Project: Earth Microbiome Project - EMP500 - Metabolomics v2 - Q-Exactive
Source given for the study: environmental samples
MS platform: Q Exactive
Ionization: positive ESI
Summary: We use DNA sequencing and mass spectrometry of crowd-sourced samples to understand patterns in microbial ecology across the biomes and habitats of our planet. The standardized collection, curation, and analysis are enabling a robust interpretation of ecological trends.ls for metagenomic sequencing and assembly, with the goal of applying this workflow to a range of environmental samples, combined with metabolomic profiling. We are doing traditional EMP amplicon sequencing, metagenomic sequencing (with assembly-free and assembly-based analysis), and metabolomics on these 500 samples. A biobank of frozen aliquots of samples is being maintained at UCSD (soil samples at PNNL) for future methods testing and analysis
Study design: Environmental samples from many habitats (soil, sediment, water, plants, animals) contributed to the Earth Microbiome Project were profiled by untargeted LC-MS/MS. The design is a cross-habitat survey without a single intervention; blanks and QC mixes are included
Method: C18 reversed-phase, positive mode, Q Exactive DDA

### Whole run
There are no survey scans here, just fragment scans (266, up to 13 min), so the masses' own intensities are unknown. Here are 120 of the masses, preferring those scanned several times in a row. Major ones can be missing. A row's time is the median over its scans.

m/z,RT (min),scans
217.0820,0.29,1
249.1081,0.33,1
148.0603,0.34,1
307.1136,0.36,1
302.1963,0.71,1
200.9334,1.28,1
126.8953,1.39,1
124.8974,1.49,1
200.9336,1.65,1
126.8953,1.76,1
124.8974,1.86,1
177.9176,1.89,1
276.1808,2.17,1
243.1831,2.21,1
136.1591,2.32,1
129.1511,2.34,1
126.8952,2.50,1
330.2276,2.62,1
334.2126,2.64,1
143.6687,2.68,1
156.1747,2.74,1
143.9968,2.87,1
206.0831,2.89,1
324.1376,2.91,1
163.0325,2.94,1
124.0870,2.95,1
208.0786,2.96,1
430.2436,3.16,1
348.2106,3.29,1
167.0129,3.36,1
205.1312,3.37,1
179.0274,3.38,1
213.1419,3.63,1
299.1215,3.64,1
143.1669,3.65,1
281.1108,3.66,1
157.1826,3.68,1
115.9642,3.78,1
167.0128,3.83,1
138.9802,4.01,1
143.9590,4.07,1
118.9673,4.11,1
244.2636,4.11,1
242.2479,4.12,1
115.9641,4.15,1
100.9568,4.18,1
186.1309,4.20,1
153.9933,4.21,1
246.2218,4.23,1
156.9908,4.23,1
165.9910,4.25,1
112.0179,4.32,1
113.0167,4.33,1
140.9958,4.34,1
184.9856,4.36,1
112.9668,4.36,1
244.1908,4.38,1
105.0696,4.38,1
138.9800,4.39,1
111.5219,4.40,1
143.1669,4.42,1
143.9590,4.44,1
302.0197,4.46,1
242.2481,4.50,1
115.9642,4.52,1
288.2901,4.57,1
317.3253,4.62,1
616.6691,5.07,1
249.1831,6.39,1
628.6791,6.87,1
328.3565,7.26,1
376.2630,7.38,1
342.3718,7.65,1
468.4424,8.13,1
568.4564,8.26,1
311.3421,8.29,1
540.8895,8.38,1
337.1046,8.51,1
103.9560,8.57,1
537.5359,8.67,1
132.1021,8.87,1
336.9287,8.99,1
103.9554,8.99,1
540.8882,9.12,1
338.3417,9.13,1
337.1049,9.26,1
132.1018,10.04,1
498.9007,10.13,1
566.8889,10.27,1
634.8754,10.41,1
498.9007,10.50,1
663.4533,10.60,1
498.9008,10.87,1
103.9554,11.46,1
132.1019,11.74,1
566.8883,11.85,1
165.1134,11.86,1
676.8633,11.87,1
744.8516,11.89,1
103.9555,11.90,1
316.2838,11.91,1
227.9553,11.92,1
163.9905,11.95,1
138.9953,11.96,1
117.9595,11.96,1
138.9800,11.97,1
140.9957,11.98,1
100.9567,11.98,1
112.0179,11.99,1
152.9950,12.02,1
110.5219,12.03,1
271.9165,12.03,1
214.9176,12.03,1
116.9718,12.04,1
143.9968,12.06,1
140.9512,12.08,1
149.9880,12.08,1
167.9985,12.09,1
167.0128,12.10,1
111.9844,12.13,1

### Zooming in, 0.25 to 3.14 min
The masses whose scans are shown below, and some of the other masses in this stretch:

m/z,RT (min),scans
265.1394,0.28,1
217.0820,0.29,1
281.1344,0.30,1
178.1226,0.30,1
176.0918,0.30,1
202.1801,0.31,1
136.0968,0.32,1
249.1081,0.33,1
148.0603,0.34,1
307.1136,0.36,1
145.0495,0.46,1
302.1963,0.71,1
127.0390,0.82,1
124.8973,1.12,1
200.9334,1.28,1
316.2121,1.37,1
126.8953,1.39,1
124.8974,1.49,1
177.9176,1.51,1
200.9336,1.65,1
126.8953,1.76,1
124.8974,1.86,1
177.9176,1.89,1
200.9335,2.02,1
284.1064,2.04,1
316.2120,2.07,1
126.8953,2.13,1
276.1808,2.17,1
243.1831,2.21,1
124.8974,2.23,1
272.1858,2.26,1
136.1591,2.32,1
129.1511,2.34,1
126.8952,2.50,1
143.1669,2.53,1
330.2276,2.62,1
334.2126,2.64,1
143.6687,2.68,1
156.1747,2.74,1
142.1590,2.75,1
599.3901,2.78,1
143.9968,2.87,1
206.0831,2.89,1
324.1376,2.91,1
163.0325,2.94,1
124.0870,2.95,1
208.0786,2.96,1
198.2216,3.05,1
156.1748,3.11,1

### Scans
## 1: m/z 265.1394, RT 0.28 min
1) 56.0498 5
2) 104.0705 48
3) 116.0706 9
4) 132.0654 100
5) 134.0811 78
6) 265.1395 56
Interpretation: Tentative composition C10H21N2O6+.
Candidates for C10H20N2O6 [M+H]+, with the chance of each:
  OCC1(CO)COC(CNC(CO)(CO)CO)=N1 (in silico) 14%
  none of these 86%
Assigned peaks:
  265.1395: precursor
  134.0811: C5H12NO3+ (loss of C5H9NO3)
  132.0654: C5H10NO3+ (loss of C5H11NO3)
  116.0706: C5H10NO2+ (loss of C5H11NO4)
  104.0705: C4H10NO2+ (loss of C6H11NO4)
  56.0498: C3H6N+

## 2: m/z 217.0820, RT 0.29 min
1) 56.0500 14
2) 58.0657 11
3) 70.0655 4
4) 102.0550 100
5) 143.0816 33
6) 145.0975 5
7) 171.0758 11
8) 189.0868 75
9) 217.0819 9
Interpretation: Ion C8H13N2O5+, likely [M+H]+ of C8H12N2O5; structure open.
Candidates, with the chance of each:
  2-[4-(carboxymethyl)-3-oxopiperazin-1-yl]acetic acid, O=C(O)CN1CCN(CC(=O)O)C(=O)C1 as [M+H]+ 19%
  Ethylenediaminetriacetic acid, O=C(O)CNCCN(CC(=O)O)CC(=O)O as [M+H-H2O]+ 13%
  CC(C(=O)O)N1CC(C(=O)O)NCC1=O as [M+H]+ (in silico) 3%
  none of these 65%
Assigned peaks:
  217.0819: precursor
  189.0868: C7H13N2O4+ (loss of CO)
  171.0758: C7H11N2O3+ (loss of CH2O2)
  145.0975: C6H13N2O2+ (loss of C2O3)
  143.0816: C6H11N2O2+ (loss of C2H2O3)
  102.0550: C4H8NO2+ (loss of C4H5NO3)
  70.0655: C4H8N+ (loss of C4H5NO5)
  58.0657: C3H8N+ (loss of C5H5NO5)
  56.0500: C3H6N+ (loss of C5H7NO5)

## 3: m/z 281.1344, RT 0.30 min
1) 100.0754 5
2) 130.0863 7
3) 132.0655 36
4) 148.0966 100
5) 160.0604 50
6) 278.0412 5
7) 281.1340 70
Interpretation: Tentative composition C10H21N2O7+.
Candidates for C10H20N2O7 [M+H]+, with the chance of each:
  O=C(O)CC(NCCNC(CO)CCOO)C(=O)O 14%
  none of these 86%
Assigned peaks:
  281.1340: precursor
  160.0604: C6H10NO4+ (loss of C4H11NO3)
  148.0966: C6H14NO3+ (loss of C4H7NO4)
  132.0655: C5H10NO3+ (loss of C5H11NO4)
  130.0863: C6H12NO2+ (loss of C4H9NO5)
  100.0754: C5H10NO+ (loss of C5H11NO6)

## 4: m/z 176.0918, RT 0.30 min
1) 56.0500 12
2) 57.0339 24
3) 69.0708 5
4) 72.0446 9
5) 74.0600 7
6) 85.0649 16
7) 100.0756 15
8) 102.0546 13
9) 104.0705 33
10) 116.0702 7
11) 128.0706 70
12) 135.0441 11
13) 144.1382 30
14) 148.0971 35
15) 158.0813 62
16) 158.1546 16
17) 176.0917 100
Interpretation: Ion C7H14NO4+, likely [M+H]+ of C7H13NO4; structure open.
Candidates for C7H13NO4 [M+H]+, with the chance of each:
  O=C1OCCC1NC(CO)CO (in silico) 9%
  4-(2,3-dihydroxypropyl)morpholin-3-one, O=C1COCCN1CC(O)CO 4%
  O=CCCN(C=O)C(CO)CO (in silico) 3%
  none of these 84%
Assigned peaks:
  176.0917: precursor
  158.0813: C7H12NO3+ (loss of H2O)
  148.0971: C6H14NO3+ (loss of CO)
  128.0706: C6H10NO2+ (loss of CH4O2)
  116.0702: C5H10NO2+ (loss of C2H4O2)
  104.0705: C4H10NO2+ (loss of C3H4O2)
  102.0546: C4H8NO2+ (loss of C3H6O2)
  100.0756: C5H10NO+ (loss of C2H4O3)
  85.0649: C5H9O+ (loss of C2H5NO3)
  74.0600: C3H8NO+ (loss of C4H6O3)
  72.0446: C3H6NO+ (loss of C4H8O3)
  69.0708: C5H9+ (loss of C2H5NO4)
  57.0339: C3H5O+ (loss of C4H9NO3)
  56.0500: C3H6N+ (loss of C4H8O4)

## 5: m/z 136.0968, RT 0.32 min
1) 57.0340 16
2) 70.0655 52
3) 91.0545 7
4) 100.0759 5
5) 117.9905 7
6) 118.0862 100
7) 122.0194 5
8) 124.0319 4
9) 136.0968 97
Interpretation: Ion C5H14NO3+, likely [M+H]+ of C5H13NO3; structure open.
Candidates for C5H13NO3 [M+H]+, with the chance of each:
  CC(NCCO)C(O)O (in silico) 9%
  2-(hydroxymethyl)-2-(methylamino)propane-1,3-diol, CNC(CO)(CO)CO (in silico) 3%
  none of these 88%
Assigned peaks:
  136.0968: precursor
  118.0862: C5H12NO2+ (loss of H2O)
  100.0759: C5H10NO+ (loss of 2 H2O)
  70.0655: C4H8N+
  57.0340: C3H5O+

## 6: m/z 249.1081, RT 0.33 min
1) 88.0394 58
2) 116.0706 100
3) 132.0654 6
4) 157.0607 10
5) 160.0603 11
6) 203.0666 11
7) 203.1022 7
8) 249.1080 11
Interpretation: Ion C9H17N2O6+, likely [M+H]+ of C9H16N2O6; structure open.
Candidates for C9H16N2O6 [M+H]+, with the chance of each:
  2-[2-[bis(carboxymethyl)amino]ethyl-methylamino]acetic acid, CN(CCN(CC(=O)O)CC(=O)O)CC(=O)O 49%
  CC(NCCN(CC(=O)O)CC(=O)O)C(=O)O (in silico) 6%
  none of these 45%
Assigned peaks:
  249.1080: precursor
  203.1022: C8H15N2O4+ (loss of CH2O2)
  203.0666: C7H11N2O5+ (loss of C2H6O)
  160.0603: C6H10NO4+ (loss of C3H7NO2)
  157.0607: C6H9N2O3+ (loss of C3H8O3)
  132.0654: C5H10NO3+ (loss of C4H7NO3)
  116.0706: C5H10NO2+ (loss of C4H7NO4)
  88.0394: C3H6NO2+ (loss of C6H11NO4)

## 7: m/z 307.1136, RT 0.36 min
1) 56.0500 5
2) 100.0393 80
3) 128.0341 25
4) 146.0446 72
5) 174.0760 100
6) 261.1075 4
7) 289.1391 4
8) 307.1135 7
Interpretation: Ion C11H19N2O8+, likely [M+H]+ of C11H18N2O8; structure open.
Assigned peaks:
  307.1135: precursor
  261.1075: C10H17N2O6+ (loss of CH2O2)
  174.0760: C7H12NO4+ (loss of C4H7NO4)
  146.0446: C5H8NO4+ (loss of C6H11NO4)
  128.0341: C5H6NO3+ (loss of C6H13NO5)
  100.0393: C4H6NO2+
  56.0500: C3H6N+

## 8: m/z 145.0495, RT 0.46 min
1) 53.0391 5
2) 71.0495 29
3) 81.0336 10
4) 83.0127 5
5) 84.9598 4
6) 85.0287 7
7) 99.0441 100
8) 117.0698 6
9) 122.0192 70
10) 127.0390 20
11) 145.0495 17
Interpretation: The ion is C6H9O4+.
Assigned peaks:
  145.0495: precursor
  127.0390: C6H7O3+ (loss of H2O)
  99.0441: C5H7O2+ (loss of CH2O2)
  85.0287: C4H5O2+ (loss of C2H4O2)
  83.0127: C4H3O2+ (loss of C2H6O2)
  81.0336: C5H5O+ (loss of CH2O2 + H2O)
  71.0495: C4H7O+ (loss of C2H2O3)
  53.0391: C4H5+ (loss of C2H4O4)

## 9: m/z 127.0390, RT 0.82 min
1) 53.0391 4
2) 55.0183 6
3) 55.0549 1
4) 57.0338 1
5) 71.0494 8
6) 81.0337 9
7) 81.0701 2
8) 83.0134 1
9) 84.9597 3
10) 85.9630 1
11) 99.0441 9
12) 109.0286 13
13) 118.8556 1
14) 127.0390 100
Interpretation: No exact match. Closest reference: patulin, O=C1C=C2C(=CCOC2O)O1 ([M+H]+ 155.0339), shifted by -27.9949 (-CO). Likely C6H6O3, observed as [M+H]+. The link is tentative.
Assigned peaks:
  127.0390: precursor
  109.0286: C6H5O2+ (loss of H2O)
  99.0441: C5H7O2+ (loss of CO)
  83.0134: C4H3O2+ (loss of C2H4O)
  81.0337: C5H5O+ (loss of CH2O2)
  71.0494: C4H7O+ (loss of C2O2)
  57.0338: C3H5O+ (loss of C3H2O2)
  55.0549: C4H7+ (loss of C2O3)
  55.0183: C3H3O+ (loss of C3H4O2)
  53.0391: C4H5+ (loss of C2H2O3)

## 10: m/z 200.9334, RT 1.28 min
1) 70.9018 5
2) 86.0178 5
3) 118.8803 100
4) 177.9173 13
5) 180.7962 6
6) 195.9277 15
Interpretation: Reads as inorganic or metal-containing ion.

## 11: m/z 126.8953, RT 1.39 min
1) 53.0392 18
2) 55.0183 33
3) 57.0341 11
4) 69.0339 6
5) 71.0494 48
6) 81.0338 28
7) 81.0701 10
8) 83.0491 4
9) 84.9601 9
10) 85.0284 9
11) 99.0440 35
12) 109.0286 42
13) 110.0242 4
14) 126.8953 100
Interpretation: No confident formula. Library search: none.

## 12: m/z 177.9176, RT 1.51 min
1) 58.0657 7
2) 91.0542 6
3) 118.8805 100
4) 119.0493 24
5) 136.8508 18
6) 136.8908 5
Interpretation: No confident formula. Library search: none.

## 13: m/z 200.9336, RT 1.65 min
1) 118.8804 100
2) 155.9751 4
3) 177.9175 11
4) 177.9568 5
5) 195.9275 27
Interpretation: Reads as inorganic or metal-containing ion.

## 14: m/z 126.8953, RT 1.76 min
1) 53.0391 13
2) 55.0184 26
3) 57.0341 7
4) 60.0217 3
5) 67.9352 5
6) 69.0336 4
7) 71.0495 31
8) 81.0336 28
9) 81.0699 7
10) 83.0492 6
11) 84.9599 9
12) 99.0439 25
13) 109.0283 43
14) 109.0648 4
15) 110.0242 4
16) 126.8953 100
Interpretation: No confident formula. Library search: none.

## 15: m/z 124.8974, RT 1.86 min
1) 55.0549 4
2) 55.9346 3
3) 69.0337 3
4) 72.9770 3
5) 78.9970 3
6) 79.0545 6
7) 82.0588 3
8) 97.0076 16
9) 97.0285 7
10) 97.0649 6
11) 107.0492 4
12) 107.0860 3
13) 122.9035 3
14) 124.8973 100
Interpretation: No confident formula. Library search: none.

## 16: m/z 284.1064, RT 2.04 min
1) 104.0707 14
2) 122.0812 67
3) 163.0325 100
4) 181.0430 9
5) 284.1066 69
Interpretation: Tentative formulas, best first: C12H18N3O3S+, score 0.86. Top candidate: [M+H]+ of C12H17N3O3S. If C12H18N3O3S+: fragments: 181.0430 C8H9N2OS+, 163.0325 C8H7N2S+, 122.0812 C4H12NO3+, 104.0707 C4H10NO2+. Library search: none.

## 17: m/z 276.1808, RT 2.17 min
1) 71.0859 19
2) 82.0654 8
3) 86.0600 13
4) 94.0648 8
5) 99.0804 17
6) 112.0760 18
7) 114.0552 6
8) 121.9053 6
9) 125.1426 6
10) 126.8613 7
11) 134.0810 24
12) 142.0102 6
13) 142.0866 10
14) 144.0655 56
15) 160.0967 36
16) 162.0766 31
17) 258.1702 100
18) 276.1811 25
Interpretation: Ion C13H26NO5+, likely [M+H]+ of C13H25NO5; structure open.
Assigned peaks:
  276.1811: precursor
  258.1702: C13H24NO4+ (loss of H2O)
  162.0766: C6H12NO4+ (loss of C7H14O)
  160.0967: C7H14NO3+ (loss of C6H12O2)
  144.0655: C6H10NO3+ (loss of C7H16O2)
  142.0866: C7H12NO2+ (loss of C6H14O3)
  134.0810: C5H12NO3+ (loss of C8H14O2)
  114.0552: C5H8NO2+ (loss of C8H18O3)
  112.0760: C6H10NO+ (loss of C7H16O4)
  99.0804: C6H11O+ (loss of C7H15NO4)
  94.0648: C6H8N+
  86.0600: C4H8NO+ (loss of C9H18O4)
  82.0654: C5H8N+ (loss of C8H18O5)
  71.0859: C5H11+

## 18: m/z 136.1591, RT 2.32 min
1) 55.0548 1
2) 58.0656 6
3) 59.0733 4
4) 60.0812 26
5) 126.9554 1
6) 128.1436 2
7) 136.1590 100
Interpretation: No confident formula. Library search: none.

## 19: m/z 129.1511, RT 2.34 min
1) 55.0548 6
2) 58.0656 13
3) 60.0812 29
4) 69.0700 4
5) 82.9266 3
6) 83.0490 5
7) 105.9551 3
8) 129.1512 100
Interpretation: Fragments with one fitting formula: 60.0812 C3H10N+, 58.0656 C3H8N+. No confident formula. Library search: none.

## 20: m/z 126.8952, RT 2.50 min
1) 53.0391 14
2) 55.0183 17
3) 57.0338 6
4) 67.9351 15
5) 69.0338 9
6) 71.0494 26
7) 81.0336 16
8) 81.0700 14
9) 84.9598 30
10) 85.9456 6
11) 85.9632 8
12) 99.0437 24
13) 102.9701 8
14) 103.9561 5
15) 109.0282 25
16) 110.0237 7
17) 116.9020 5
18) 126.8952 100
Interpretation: No confident formula. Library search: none.

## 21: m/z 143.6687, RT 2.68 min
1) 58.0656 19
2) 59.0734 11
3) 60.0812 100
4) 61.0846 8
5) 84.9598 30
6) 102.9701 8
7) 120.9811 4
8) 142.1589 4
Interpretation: No confident formula. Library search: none.

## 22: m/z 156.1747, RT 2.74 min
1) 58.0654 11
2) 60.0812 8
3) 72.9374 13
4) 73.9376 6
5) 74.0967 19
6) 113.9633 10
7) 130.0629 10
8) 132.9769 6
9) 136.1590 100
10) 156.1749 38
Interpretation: Tentative composition C10H22N+.

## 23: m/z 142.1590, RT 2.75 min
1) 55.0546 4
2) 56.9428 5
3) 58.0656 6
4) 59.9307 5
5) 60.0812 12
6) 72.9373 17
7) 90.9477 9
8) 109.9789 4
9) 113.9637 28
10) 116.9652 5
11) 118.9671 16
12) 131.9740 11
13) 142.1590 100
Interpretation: Tentative composition C9H20N+.

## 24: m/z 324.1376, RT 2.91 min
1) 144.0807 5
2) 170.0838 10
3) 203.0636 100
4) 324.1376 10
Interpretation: Tentative formulas, best first: C15H22N3O3S+, score 0.88. Top candidate: [M+H]+ of C15H21N3O3S. If C15H22N3O3S+: fragments: 203.0636 C11H11N2S+, 144.0807 C10H10N+. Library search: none.

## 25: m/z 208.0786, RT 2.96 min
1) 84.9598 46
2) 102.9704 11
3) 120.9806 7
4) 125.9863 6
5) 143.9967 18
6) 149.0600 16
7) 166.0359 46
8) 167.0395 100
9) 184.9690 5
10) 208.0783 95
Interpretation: Tentative composition C11H12NO3+. What was isolated is the M+2 isotope of that ion.

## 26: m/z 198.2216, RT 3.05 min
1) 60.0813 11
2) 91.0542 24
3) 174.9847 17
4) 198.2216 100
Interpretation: Ion C13H28N+, likely [M+H]+ of C13H27N; structure open.

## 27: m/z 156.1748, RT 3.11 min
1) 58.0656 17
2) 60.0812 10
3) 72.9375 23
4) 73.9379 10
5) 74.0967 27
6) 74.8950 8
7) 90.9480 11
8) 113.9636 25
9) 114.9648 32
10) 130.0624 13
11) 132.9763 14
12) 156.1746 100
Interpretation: Tentative composition C10H22N+.

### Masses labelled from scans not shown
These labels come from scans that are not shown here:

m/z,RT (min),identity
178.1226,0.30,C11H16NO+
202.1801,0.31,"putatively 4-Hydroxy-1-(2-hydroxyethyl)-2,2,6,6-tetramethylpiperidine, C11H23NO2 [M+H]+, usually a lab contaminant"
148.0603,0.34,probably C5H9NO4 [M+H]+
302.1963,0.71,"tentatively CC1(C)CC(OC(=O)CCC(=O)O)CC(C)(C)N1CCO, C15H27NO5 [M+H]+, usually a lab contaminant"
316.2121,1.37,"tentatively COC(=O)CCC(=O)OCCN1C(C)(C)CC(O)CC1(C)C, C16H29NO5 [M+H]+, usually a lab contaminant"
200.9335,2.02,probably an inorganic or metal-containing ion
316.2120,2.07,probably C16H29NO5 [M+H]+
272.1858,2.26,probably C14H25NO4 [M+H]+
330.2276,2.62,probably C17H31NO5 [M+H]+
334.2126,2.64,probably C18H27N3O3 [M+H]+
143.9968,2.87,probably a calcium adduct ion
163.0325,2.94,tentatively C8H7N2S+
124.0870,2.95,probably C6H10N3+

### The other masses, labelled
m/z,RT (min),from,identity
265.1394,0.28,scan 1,tentatively C10H21N2O6+
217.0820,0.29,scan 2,probably C8H12N2O5 [M+H]+
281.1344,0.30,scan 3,tentatively C10H21N2O7+
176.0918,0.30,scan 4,probably C7H13NO4 [M+H]+
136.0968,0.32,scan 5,probably C5H13NO3 [M+H]+
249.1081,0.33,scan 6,probably C9H16N2O6 [M+H]+
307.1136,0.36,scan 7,probably C11H18N2O8 [M+H]+
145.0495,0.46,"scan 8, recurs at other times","C6H9O4+ (perhaps background, or a peak's tail)"
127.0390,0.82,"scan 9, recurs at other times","probably C6H6O3 [M+H]+ (perhaps background, or a peak's tail)"
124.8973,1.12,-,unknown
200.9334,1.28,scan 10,probably an inorganic or metal-containing ion
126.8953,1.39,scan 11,unknown
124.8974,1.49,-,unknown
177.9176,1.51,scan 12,unknown
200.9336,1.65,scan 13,probably an inorganic or metal-containing ion
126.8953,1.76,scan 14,unknown
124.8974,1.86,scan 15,unknown
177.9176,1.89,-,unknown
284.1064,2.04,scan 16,unknown
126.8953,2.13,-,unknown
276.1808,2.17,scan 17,probably C13H25NO5 [M+H]+
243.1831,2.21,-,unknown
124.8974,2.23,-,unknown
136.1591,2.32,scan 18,unknown
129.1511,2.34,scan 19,unknown
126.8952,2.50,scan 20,unknown
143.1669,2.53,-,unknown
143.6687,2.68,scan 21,unknown
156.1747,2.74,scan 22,tentatively C10H22N+
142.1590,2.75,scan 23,tentatively C9H20N+
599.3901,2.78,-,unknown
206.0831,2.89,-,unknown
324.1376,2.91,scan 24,unknown
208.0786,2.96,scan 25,perhaps an isotope peak of C11H12NO3+
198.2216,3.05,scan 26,probably C13H27N [M+H]+
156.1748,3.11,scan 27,tentatively C10H22N+